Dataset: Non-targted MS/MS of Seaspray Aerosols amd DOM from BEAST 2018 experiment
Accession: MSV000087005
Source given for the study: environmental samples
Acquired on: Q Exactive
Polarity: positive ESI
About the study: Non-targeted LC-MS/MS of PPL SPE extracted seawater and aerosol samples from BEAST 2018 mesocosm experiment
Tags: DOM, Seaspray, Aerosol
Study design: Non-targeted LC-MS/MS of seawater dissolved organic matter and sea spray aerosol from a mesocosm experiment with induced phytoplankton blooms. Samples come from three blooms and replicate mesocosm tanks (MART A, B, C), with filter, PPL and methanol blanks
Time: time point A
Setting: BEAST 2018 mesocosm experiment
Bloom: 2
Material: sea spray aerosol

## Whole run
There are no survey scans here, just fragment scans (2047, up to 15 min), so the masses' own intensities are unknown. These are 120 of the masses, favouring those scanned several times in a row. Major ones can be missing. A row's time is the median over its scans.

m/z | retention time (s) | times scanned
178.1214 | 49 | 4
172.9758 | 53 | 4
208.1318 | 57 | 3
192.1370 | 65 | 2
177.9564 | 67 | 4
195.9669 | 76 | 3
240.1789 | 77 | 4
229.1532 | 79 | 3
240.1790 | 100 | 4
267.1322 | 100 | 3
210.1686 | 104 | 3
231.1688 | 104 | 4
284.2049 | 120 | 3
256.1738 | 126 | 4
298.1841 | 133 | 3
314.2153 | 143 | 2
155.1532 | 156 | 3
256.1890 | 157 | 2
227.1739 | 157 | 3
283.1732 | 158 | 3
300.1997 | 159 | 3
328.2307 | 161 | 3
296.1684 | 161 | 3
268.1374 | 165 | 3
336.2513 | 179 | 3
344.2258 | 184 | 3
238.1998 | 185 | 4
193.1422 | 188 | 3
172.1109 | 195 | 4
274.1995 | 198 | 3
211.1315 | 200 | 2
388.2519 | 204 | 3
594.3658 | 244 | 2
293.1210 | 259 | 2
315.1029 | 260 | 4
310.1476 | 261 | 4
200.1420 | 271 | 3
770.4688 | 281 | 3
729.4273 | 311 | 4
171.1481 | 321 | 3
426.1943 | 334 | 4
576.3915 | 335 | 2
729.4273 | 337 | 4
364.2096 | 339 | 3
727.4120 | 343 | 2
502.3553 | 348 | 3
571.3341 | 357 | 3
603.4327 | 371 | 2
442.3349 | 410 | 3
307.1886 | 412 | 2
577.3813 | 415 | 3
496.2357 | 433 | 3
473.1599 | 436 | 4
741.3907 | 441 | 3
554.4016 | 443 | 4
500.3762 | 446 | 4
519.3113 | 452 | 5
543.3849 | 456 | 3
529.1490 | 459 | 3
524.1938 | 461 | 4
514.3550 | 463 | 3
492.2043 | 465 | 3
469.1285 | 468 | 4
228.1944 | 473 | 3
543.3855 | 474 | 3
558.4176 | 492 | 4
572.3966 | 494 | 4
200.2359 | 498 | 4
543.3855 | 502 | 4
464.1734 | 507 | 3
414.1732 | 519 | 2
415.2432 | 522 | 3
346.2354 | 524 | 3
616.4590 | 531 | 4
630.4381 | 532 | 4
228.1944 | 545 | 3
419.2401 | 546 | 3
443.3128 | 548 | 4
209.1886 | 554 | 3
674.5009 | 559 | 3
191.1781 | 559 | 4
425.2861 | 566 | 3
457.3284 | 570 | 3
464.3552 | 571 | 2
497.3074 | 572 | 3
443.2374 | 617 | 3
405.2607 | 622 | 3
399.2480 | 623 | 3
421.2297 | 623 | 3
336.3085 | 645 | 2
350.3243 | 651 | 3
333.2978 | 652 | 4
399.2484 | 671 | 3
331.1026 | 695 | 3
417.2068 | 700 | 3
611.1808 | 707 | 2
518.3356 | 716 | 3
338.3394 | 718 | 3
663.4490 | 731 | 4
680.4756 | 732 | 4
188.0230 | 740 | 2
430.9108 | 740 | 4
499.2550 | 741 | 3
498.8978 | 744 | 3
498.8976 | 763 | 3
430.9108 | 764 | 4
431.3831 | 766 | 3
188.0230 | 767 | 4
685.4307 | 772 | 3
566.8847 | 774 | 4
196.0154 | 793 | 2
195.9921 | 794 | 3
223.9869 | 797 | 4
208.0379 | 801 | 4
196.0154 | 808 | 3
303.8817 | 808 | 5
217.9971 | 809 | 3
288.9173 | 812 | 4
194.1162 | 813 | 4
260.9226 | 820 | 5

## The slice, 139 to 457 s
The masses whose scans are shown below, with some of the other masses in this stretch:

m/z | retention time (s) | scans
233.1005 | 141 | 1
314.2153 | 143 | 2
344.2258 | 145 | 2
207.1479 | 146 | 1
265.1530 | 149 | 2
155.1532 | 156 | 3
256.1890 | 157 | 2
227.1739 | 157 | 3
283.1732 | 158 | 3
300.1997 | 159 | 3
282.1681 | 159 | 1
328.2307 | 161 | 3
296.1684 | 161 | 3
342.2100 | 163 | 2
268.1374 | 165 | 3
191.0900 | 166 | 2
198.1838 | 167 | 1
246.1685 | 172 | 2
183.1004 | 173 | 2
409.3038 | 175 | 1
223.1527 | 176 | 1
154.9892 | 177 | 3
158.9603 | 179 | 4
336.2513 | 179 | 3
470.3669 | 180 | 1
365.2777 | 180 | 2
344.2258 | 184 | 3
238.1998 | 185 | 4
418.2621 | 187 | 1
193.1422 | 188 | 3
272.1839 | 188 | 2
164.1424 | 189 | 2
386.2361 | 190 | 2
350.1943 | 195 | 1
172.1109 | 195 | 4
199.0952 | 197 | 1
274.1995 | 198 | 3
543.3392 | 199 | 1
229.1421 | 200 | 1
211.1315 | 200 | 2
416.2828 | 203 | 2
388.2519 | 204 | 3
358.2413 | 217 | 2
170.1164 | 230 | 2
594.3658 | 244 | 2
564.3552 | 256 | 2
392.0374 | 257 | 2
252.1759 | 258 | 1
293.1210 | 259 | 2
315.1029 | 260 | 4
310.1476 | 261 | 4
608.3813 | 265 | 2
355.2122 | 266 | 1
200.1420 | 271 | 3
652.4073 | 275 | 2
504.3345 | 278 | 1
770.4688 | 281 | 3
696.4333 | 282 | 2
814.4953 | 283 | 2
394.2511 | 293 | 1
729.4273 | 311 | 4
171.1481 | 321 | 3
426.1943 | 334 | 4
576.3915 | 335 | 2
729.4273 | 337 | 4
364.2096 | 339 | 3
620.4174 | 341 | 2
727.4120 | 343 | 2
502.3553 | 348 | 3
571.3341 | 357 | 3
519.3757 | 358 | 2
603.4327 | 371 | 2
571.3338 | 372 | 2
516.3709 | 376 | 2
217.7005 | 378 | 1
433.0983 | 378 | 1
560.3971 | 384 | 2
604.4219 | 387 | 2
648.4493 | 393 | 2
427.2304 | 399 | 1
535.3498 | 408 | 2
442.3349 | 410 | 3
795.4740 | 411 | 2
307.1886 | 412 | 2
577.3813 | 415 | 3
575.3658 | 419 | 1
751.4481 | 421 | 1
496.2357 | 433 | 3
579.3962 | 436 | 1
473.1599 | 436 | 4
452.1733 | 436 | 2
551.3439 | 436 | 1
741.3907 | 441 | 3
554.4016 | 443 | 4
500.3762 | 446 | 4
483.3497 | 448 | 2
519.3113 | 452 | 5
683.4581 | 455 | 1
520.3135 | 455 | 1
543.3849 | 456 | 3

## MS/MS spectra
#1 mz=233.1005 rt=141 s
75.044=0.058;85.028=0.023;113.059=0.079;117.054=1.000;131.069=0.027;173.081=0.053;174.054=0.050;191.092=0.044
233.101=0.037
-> Ion formula C10H17O6+; adduct and structure open.
Fragment ions:
- 75.044 C3H7O2+
- 113.059 C6H9O2+
- 117.054 C5H9O3+
- 173.081 C8H13O4+ (C2H4O2 lost)
- 233.101 C10H17O6+ (precursor)

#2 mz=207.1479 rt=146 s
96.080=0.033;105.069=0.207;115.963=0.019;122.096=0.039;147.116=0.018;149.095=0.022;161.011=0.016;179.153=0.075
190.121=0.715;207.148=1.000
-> Ion C12H19N2O+, likely [M+H]+ of C12H18N2O; structure open.
Candidates for C12H18N2O [M+H]+, with the chance of each:
- 0.22 4-amino-N-(2-phenylethyl)butanamide, NCCCC(=O)NCCc1ccccc1
- 0.78 none of these
Fragment ions:
- 96.080 C6H10N+
- 105.069 C8H9+
- 122.096 C8H12N+ (C4H7NO lost)
- 179.153 C11H19N2+ (CO lost)
- 190.121 C12H16NO+ (NH3 lost)
- 207.148 C12H19N2O+ (precursor)

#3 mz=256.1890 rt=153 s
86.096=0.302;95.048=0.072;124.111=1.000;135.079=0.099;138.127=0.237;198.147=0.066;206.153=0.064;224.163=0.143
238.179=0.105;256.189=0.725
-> Ion formula C14H26NO3+; adduct and structure open.
Fragment ions:
- 86.096 C5H12N+
- 95.048 C6H7O+
- 124.111 C8H14N+
- 135.079 C9H11O+
- 138.127 C9H16N+
- 198.147 C11H20NO2+ (C3H6O lost)
- 206.153 C13H20NO+
- 224.163 C13H22NO2+ (CH4O lost)
- 238.179 C14H24NO2+ (H2O lost)
- 256.189 C14H26NO3+ (precursor)

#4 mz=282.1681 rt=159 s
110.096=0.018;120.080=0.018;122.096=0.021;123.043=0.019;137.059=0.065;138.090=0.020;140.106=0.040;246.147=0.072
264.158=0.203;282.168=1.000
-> Ion C15H24NO4+, likely [M+H]+ of C15H23NO4; structure open.
Fragment ions:
- 110.096 C7H12N+
- 120.080 C8H10N+
- 122.096 C8H12N+
- 123.043 C7H7O2+
- 137.059 C8H9O2+
- 138.090 C8H12NO+
- 140.106 C8H14NO+
- 246.147 C15H20NO2+ (2 H2O lost)
- 264.158 C15H22NO3+ (H2O lost)
- 282.168 C15H24NO4+ (precursor)

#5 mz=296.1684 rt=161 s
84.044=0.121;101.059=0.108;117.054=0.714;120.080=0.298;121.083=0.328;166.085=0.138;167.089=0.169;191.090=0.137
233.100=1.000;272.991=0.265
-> Ion formula C12H26NO7+; adduct and structure open.
Fragment ions:
- 101.059 C5H9O2+
- 117.054 C5H9O3+
- 166.085 C9H12NO2+
- 191.090 C8H15O5+
- 233.100 C10H17O6+

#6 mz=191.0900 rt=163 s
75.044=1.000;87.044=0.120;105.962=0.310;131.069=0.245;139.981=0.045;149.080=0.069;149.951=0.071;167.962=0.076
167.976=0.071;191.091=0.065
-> Ion formula C8H15O5+; adduct and structure open. May be an in-source fragment.
Fragment ions:
- 75.044 C3H7O2+
- 87.044 C4H7O2+
- 131.069 C6H11O3+ (C2H4O2 lost)
- 149.080 C6H13O4+ (C2H2O lost)
- 191.091 C8H15O5+ (precursor)

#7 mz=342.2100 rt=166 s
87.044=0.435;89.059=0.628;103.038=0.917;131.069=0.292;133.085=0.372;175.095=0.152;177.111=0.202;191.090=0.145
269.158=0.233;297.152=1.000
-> Ion formula C14H32NO8+; adduct and structure open.
Fragment ions:
- 87.044 C4H7O2+
- 89.059 C4H9O2+
- 103.038 C4H7O3+
- 131.069 C6H11O3+
- 133.085 C6H13O3+
- 175.095 C8H15O4+
- 177.111 C8H17O4+
- 269.158 C11H25O7+ (C3H7NO lost)
- 297.152 C12H25O8+ (C2H7N lost)

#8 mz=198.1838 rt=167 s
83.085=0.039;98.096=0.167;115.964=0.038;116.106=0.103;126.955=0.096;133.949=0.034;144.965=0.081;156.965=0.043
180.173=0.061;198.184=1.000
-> Ion C12H24NO+, likely [M+H]+ of C12H23NO; structure open.
Candidates for C12H23NO [M+H]+, with the chance of each:
- 0.19 2-(cyclohexylamino)cyclohexan-1-ol, OC1CCCCC1NC1CCCCC1
- 0.81 none of these
Fragment ions:
- 83.085 C6H11+
- 98.096 C6H12N+
- 116.106 C6H14NO+ (C6H10 lost)
- 180.173 C12H22N+ (H2O lost)
- 198.184 C12H24NO+ (precursor)

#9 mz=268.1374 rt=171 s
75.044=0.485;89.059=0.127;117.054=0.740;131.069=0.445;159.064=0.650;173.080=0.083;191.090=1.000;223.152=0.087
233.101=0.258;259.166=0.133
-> Ion C10H22NO7+, likely [M+NH4]+ of C10H18O7; structure open.
Candidates for C10H18O7 [M+NH4]+, with the chance of each:
- 0.16 CC(=O)OCC(CO)OC(CO)COC(C)=O
- 0.09 [2-acetyloxy-3-(2,3-dihydroxypropoxy)propyl] acetate, CC(=O)OCC(COCC(O)CO)OC(C)=O
- 0.05 [3-(3-acetyloxy-2-hydroxypropoxy)-2-hydroxypropyl] acetate, CC(=O)OCC(O)COCC(O)COC(C)=O
- 0.04 CC(=O)OCC(COC(CO)CO)OC(C)=O (in silico)
- 0.04 [3-(2-acetyloxy-3-hydroxypropoxy)-2-hydroxypropyl] acetate, CC(=O)OCC(O)COCC(CO)OC(C)=O
- 0.62 none of these
Fragment ions:
- 75.044 C3H7O2+
- 89.059 C4H9O2+
- 117.054 C5H9O3+
- 131.069 C6H11O3+
- 159.064 C7H11O4+
- 173.080 C8H13O4+
- 191.090 C8H15O5+ (C2H7NO2 lost)
- 233.101 C10H17O6+ (H2O + NH3 lost)

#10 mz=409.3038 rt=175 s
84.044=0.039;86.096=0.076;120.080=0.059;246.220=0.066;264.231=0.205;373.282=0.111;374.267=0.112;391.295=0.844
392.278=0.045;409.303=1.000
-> Ion formula C23H41N2O4+; adduct and structure open.

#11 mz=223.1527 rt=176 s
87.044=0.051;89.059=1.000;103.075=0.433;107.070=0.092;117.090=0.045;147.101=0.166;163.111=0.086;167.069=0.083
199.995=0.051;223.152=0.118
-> Ion C10H23O5+, likely [M+H]+ of C10H22O5; structure open. Class: Organooxygen compounds.
Candidates for C10H22O5 [M+H]+, with the chance of each:
- 0.16 CC(O)COC(C)COCCOCCO (in silico)
- 0.08 2-[2-[2-(2-hydroxyethoxy)ethoxy]propoxy]propan-1-ol, CC(CO)OCC(C)OCCOCCO
- 0.03 CC(CO)OC(C)COCCOCCO (in silico)
- 0.73 none of these
Fragment ions:
- 87.044 C4H7O2+
- 89.059 C4H9O2+
- 103.075 C5H11O2+
- 107.070 C4H11O3+
- 117.090 C6H13O2+
- 147.101 C7H15O3+ (C3H8O2 lost)
- 223.152 C10H23O5+ (precursor)

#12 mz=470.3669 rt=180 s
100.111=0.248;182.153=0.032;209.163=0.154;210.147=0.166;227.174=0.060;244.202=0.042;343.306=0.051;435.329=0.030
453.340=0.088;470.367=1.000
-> Ion C24H48N5O4+, likely [M+H]+ of C24H47N5O4; structure open.
Fragment ions:
- 100.111 C6H14N+
- 182.153 C11H20NO+
- 209.163 C12H21N2O+
- 210.147 C12H20NO2+
- 227.174 C12H23N2O2+
- 435.329 C24H43N4O3+ (H2O + NH3 lost)
- 453.340 C24H45N4O4+ (NH3 lost)
- 470.367 C24H48N5O4+ (precursor)

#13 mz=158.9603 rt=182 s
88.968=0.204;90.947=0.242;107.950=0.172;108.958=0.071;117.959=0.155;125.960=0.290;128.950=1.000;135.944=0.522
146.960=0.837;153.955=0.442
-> Reads as inorganic or metal-containing ion.

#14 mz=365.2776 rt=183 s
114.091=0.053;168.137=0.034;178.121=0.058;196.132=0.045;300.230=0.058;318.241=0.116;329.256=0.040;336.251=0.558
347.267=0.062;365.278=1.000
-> Ion C21H37N2O3+, likely [M+H]+ of C21H36N2O3; structure open.
Fragment ions:
- 114.091 C6H12NO+
- 168.137 C10H18NO+
- 178.121 C11H16NO+
- 196.132 C11H18NO2+
- 300.230 C20H30NO+
- 318.241 C20H32NO2+ (CH5NO lost)
- 329.256 C21H33N2O+ (2 H2O lost)
- 336.251 C20H34NO3+ (CH3N lost)
- 347.267 C21H35N2O2+ (H2O lost)
- 365.278 C21H37N2O3+ (precursor)

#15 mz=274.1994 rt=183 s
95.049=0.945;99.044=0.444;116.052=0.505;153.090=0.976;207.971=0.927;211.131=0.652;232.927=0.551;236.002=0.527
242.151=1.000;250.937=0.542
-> Tentative composition C14H28NO4+.

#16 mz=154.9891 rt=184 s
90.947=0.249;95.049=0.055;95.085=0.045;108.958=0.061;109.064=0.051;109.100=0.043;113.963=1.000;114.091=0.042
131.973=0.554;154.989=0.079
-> Reads as iron adduct ion (FeC4H7N2O+).

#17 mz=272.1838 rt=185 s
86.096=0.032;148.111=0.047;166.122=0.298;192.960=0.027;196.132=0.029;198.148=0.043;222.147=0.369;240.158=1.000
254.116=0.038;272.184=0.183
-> Ion C14H26NO4+, likely [M+H]+ of C14H25NO4; structure open.
Fragment ions:
- 148.111 C10H14N+
- 166.122 C10H16NO+
- 198.148 C11H20NO2+ (C3H6O2 lost)
- 222.147 C13H20NO2+
- 240.158 C13H22NO3+ (CH4O lost)
- 272.184 C14H26NO4+ (precursor)

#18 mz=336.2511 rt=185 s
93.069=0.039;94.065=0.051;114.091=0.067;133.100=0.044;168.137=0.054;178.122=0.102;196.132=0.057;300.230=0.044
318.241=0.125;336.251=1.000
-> Ion formula C20H34NO3+; adduct and structure open.
Fragment ions:
- 93.069 C7H9+
- 94.065 C6H8N+
- 114.091 C6H12NO+
- 133.100 C10H13+
- 168.137 C10H18NO+
- 178.122 C11H16NO+
- 196.132 C11H18NO2+
- 300.230 C20H30NO+ (2 H2O lost)
- 318.241 C20H32NO2+ (H2O lost)
- 336.251 C20H34NO3+ (precursor)

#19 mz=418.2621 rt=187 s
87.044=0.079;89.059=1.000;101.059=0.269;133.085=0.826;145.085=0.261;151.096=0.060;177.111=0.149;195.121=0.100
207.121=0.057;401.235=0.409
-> Ion C17H40NO10+, likely [M+NH4]+ of C17H36O10; structure open. Class: Glycerolipids.
Candidates for C17H36O10 [M+NH4]+, with the chance of each:
- 0.08 OCCOCCOCCOCCOCCOCC(O)COCCOCCO (in silico)
- 0.07 OCCOCCOCCOCCOCC(O)COCCOCCOCCO (in silico)
- 0.85 none of these
Fragment ions:
- 87.044 C4H7O2+
- 89.059 C4H9O2+
- 101.059 C5H9O2+
- 133.085 C6H13O3+
- 145.085 C7H13O3+
- 151.096 C6H15O4+
- 177.111 C8H17O4+
- 195.121 C8H19O5+
- 207.121 C9H19O5+
- 401.235 C17H37O10+ (NH3 lost)

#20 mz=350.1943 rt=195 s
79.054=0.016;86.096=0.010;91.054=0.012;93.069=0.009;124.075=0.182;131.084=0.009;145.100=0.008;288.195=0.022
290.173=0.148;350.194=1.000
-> Tentative composition C19H28NO5+.
Fragment ions:
- 79.054 C6H7+
- 86.096 C5H12N+
- 91.054 C7H7+
- 93.069 C7H9+
- 124.075 C7H10NO+
- 131.084 C10H11+
- 145.100 C11H13+
- 288.195 C18H26NO2+ (CH2O3 lost)
- 290.173 C17H24NO3+ (C2H4O2 lost)
- 350.194 C19H28NO5+ (precursor)

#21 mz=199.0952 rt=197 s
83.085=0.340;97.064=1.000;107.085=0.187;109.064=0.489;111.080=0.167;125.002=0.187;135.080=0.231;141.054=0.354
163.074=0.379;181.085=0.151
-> Ion C10H15O4+, likely [M+H]+ of C10H14O4; structure open.
Fragment ions:
- 83.085 C6H11+
- 97.064 C6H9O+
- 107.085 C8H11+ (C2H4O4 lost)
- 109.064 C7H9O+ (C3H6O3 lost)
- 111.080 C7H11O+ (C3H4O3 lost)
- 135.080 C9H11O+ (CH2O2 + H2O lost)
- 141.054 C7H9O3+ (C3H6O lost)
- 163.074 C10H11O2+ (2 H2O lost)
- 181.085 C10H13O3+ (H2O lost)

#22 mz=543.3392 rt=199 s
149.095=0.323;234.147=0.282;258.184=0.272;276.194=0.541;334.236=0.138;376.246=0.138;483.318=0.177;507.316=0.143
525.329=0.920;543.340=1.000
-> Ion formula C31H47N2O6+; adduct and structure open.
Fragment ions:
- 149.095 C10H13O+
- 234.147 C14H20NO2+
- 258.184 C17H24NO+
- 276.194 C17H26NO2+
- 334.236 C20H32NO3+
- 376.246 C22H34NO4+
- 483.318 C29H43N2O4+ (C2H4O2 lost)
- 525.329 C31H45N2O5+ (H2O lost)
- 543.340 C31H47N2O6+ (precursor)

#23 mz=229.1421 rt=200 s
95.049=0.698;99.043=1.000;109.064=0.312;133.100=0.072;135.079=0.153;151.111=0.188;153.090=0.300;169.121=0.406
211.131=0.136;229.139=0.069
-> Ion formula C12H21O4+; adduct and structure open.
Fragment ions:
- 95.049 C6H7O+
- 99.043 C5H7O2+
- 109.064 C7H9O+
- 133.100 C10H13+
- 135.079 C9H11O+
- 151.111 C10H15O+ (C2H6O3 lost)
- 153.090 C9H13O2+ (C3H8O2 lost)
- 169.121 C10H17O2+ (C2H4O2 lost)
- 211.131 C12H19O3+ (H2O lost)
- 229.139 C12H21O4+ (precursor)

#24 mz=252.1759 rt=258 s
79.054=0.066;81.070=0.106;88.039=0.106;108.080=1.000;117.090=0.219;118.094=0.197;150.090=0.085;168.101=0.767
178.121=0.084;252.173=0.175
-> Low-mass fragments fit 108.080 C7H10N+, 81.070 C6H9+, 79.054 C6H7+. No formula scored well. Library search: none.

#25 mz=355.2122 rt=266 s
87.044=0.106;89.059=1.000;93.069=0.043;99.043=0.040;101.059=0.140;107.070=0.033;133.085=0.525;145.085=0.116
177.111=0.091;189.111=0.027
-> Low-mass fragments fit 145.085 C7H13O3+, 133.085 C6H13O3+, 101.059 C5H9O2+, 89.059 C4H9O2+, 87.044 C4H7O2+. Commonly read as 133.085 (polyethylene glycol unit), 89.059 (polyethylene glycol unit), though other structures fit. Ranked ion formulas (unconfirmed): C16H35O6S+ 0.10. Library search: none.

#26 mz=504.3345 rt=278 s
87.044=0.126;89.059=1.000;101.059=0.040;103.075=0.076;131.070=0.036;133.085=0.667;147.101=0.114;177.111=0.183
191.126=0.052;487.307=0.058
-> Tentatively CCOCCOCCOCCOCCOCCOCCOCCOCCOCCOCCO (C22H46O11, [M+NH4]+). Class: Organooxygen compounds.
Candidates for C22H46O11 [M+NH4]+, with the chance of each:
- 0.61 CCOCCOCCOCCOCCOCCOCCOCCOCCOCCOCCO
- 0.03 OCCOCCOCCOCCOCCCCOCCOCCOCCOCCOCCO
- 0.36 none of these
Fragment ions:
- 87.044 C4H7O2+
- 89.059 C4H9O2+
- 101.059 C5H9O2+
- 103.075 C5H11O2+
- 133.085 C6H13O3+
- 147.101 C7H15O3+
- 177.111 C8H17O4+
- 191.126 C9H19O4+
- 487.307 C22H47O11+ (NH3 lost)

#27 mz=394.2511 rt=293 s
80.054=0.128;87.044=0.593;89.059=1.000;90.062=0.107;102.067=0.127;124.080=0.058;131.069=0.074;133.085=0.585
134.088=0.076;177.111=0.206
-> Low-mass fragments fit 133.085 C6H13O3+, 131.069 C6H11O3+, 89.059 C4H9O2+, 87.044 C4H7O2+. Commonly read as 133.085 (polyethylene glycol unit), 89.059 (polyethylene glycol unit), though other structures fit. No formula scored well. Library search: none.

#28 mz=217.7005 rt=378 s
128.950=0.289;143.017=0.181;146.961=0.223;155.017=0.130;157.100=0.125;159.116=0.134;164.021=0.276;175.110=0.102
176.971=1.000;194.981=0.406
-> No formula scored well. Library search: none.

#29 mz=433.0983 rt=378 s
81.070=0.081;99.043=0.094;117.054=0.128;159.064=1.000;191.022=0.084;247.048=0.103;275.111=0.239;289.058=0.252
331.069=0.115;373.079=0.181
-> Losses from the precursor: C2H4O2 to 373.079. Low-mass fragments fit 159.064 C7H11O4+, 117.054 C5H9O3+, 99.043 C5H7O2+, 81.070 C6H9+. Ranked ion formulas (unconfirmed): C20H23ClNaO7+ 0.08. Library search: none.

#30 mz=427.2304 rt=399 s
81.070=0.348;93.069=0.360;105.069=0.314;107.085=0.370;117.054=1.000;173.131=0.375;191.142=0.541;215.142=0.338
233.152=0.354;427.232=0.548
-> Ion C22H35O8+, likely [M+H]+ of C22H34O8; structure open.
Fragment ions:
- 81.070 C6H9+
- 93.069 C7H9+
- 105.069 C8H9+
- 107.085 C8H11+
- 117.054 C5H9O3+
- 173.131 C13H17+
- 191.142 C13H19O+
- 215.142 C15H19O+
- 233.152 C15H21O2+
- 427.232 C22H35O8+ (precursor)

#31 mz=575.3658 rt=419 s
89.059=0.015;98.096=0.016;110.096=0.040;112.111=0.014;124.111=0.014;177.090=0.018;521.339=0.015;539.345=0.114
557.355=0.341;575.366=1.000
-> Ion C32H51N2O7+, likely [M+H]+ of C32H50N2O7; structure open.
Fragment ions:
- 98.096 C6H12N+
- 110.096 C7H12N+
- 112.111 C7H14N+
- 177.090 C11H13O2+
- 539.345 C32H47N2O5+ (2 H2O lost)
- 557.355 C32H49N2O6+ (H2O lost)
- 575.366 C32H51N2O7+ (precursor)

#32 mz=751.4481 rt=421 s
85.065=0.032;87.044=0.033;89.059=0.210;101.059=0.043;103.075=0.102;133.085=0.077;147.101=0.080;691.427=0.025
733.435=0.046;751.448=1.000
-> Losses from the precursor: C2H4O2 to 691.427. Ranked ion formulas (unconfirmed): C43H63N2O9+ 0.56. If right, neutral C43H62N2O9, [M+H]+. If C43H63N2O9+: assigned product ions: 733.435 C43H61N2O8+, 691.427 C41H59N2O7+, 147.101 C7H15O3+, 103.075 C5H11O2+, 101.059 C5H9O2+, 87.044 C4H7O2+, 85.065 C5H9O+. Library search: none.

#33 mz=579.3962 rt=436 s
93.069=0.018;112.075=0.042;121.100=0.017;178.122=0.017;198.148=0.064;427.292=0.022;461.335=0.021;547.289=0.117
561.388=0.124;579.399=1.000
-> Tentative composition C32H55N2O7+.
Fragment ions:
- 93.069 C7H9+
- 112.075 C6H10NO+
- 121.100 C9H13+
- 178.122 C11H16NO+
- 198.148 C11H20NO2+
- 461.335 C27H45N2O4+
- 561.388 C32H53N2O6+ (H2O lost)
- 579.399 C32H55N2O7+ (precursor)

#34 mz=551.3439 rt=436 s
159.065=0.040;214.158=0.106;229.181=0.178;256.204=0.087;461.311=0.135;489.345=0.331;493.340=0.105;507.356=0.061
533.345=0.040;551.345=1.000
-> Ranked ion formulas (unconfirmed): C33H47N2O5+ 0.55. If C33H47N2O5+: assigned ions: 507.356 C32H47N2O3+, 493.340 C31H45N2O3+, 489.345 C32H45N2O2+, 256.204 C18H26N+, 214.158 C15H20N+, 159.065 C7H11O4+. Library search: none.

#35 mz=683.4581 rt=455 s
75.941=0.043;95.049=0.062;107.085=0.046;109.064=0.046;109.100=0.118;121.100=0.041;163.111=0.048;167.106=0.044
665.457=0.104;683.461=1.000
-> Low-mass fragments fit 167.106 C10H15O2+, 163.111 C11H15O+, 121.100 C9H13+, 109.100 C8H13+, 109.064 C7H9O+, 107.085 C8H11+, 95.049 C6H7O+. No formula scored well. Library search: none.

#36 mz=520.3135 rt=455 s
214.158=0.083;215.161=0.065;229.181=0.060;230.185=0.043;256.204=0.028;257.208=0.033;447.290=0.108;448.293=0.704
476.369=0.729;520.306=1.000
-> Tentative composition C24H48NaO10+. The selected precursor is its M+1 isotope peak.

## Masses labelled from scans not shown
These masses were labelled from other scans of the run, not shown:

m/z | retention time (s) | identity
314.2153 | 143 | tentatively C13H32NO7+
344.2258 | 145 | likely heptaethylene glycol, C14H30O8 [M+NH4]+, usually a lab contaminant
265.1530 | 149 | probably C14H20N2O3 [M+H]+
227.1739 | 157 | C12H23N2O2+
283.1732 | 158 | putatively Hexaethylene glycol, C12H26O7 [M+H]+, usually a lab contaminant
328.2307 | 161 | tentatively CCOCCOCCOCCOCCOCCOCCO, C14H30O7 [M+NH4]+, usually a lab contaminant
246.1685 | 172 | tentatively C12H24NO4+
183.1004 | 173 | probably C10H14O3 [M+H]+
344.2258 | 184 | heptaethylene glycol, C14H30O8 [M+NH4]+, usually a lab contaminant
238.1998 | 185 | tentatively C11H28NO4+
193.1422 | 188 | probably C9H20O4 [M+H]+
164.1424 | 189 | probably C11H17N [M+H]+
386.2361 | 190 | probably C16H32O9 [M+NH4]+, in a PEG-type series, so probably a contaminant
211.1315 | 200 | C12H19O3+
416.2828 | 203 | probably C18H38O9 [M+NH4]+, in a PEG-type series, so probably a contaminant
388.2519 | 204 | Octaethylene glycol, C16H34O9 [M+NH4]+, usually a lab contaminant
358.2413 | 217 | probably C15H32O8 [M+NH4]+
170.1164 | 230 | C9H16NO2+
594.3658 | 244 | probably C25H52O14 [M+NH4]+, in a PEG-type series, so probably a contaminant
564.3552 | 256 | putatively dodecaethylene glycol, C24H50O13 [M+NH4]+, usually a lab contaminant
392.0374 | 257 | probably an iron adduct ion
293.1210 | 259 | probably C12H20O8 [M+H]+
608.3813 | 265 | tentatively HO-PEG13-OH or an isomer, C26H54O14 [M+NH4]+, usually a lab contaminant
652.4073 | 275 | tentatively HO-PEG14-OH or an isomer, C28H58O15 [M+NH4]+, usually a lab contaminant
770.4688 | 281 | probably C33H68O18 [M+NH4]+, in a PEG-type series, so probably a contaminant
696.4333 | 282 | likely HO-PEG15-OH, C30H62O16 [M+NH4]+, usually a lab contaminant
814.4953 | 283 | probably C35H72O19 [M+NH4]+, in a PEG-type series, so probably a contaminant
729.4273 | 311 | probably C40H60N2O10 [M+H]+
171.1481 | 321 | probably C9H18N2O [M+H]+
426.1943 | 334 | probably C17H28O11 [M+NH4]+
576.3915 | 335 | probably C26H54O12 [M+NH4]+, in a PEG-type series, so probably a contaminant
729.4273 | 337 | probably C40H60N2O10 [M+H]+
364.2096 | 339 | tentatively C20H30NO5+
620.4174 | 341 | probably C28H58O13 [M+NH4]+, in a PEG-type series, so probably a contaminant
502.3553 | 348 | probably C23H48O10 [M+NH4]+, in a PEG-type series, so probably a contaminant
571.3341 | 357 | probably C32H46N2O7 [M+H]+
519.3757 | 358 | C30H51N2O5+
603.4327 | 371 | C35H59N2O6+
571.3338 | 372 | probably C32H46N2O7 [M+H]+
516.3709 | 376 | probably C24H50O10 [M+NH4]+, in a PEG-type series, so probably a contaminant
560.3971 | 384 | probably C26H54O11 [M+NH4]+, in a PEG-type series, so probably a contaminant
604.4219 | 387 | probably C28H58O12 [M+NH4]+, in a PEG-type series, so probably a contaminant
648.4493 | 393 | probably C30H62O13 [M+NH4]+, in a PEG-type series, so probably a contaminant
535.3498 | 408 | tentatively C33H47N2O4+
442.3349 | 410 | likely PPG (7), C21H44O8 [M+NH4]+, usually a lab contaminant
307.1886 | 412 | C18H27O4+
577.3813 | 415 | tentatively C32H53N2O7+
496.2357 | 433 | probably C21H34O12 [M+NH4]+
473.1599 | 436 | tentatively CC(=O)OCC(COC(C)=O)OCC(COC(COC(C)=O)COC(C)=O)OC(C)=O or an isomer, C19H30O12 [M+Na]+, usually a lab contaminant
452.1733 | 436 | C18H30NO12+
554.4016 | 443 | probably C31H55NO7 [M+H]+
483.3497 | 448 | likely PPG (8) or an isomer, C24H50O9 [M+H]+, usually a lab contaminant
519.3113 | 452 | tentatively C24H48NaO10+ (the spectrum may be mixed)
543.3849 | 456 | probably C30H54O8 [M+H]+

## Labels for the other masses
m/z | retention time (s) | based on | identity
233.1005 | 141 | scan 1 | C10H17O6+
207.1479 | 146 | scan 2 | probably C12H18N2O [M+H]+
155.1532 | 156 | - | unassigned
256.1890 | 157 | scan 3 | C14H26NO3+
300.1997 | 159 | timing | probably [M+NH4]+ of the molecule that gives 283.1732 (putatively Hexaethylene glycol), usually a lab contaminant
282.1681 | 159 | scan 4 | probably C15H23NO4 [M+H]+
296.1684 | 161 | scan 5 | C12H26NO7+
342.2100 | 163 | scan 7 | C14H32NO8+, in a PEG-type series, so probably a contaminant
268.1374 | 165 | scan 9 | probably C10H18O7 [M+NH4]+
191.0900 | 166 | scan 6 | C8H15O5+
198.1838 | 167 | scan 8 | probably C12H23NO [M+H]+
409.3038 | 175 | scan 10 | probably C23H41N2O4+
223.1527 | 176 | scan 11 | probably C10H22O5 [M+H]+
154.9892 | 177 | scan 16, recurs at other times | probably an iron adduct ion (perhaps background, or a peak's tail)
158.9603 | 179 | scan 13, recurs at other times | probably an inorganic or metal-containing ion (perhaps background, or a peak's tail)
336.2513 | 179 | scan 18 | C20H34NO3+
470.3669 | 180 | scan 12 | probably C24H47N5O4 [M+H]+
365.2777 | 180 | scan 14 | probably C21H36N2O3 [M+H]+
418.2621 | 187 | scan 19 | probably C17H36O10 [M+NH4]+, in a PEG-type series, so probably a contaminant
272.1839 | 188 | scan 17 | probably C14H25NO4 [M+H]+
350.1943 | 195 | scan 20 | tentatively C19H28NO5+
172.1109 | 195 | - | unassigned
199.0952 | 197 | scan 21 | probably C10H14O4 [M+H]+
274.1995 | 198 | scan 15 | tentatively C14H28NO4+
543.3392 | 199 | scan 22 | C31H47N2O6+
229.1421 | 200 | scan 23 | C12H21O4+
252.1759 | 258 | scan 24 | unassigned
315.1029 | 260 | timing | probably [M+Na]+ of the molecule that gives 293.1210 (C12H20O8)
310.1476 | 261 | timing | probably [M+NH4]+ of the molecule that gives 293.1210 (C12H20O8)
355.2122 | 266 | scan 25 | unassigned
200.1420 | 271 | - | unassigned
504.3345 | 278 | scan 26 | tentatively CCOCCOCCOCCOCCOCCOCCOCCOCCOCCOCCO, C22H46O11 [M+NH4]+, usually a lab contaminant
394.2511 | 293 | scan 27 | unassigned
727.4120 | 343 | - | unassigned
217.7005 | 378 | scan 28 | unassigned
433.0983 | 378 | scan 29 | unassigned
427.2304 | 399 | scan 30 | probably C22H34O8 [M+H]+
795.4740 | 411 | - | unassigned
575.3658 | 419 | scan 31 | probably C32H50N2O7 [M+H]+
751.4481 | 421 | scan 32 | unassigned
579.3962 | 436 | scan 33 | tentatively C32H55N2O7+
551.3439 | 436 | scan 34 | unassigned
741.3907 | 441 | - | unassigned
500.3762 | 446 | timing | probably [M+NH4]+ of the molecule that gives 483.3497 (likely PPG (8) or an isomer), usually a lab contaminant
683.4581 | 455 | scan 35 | unassigned
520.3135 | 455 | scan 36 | perhaps an isotope peak of C24H48NaO10+

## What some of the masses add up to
- At 158 s, 2 masses probably come from one molecule, putatively Hexaethylene glycol (C12H26O7), usually a lab contaminant: 283.1732 [M+H]+ and 300.1997 [M+NH4]+.
- At 259 s, 3 masses probably come from one molecule, C12H20O8: 293.1210 [M+H]+, 315.1029 [M+Na]+ and 310.1476 [M+NH4]+.
- At 448 s, 2 masses probably come from one molecule, likely PPG (8) or an isomer (C24H50O9), usually a lab contaminant: 483.3497 [M+H]+ and 500.3762 [M+NH4]+.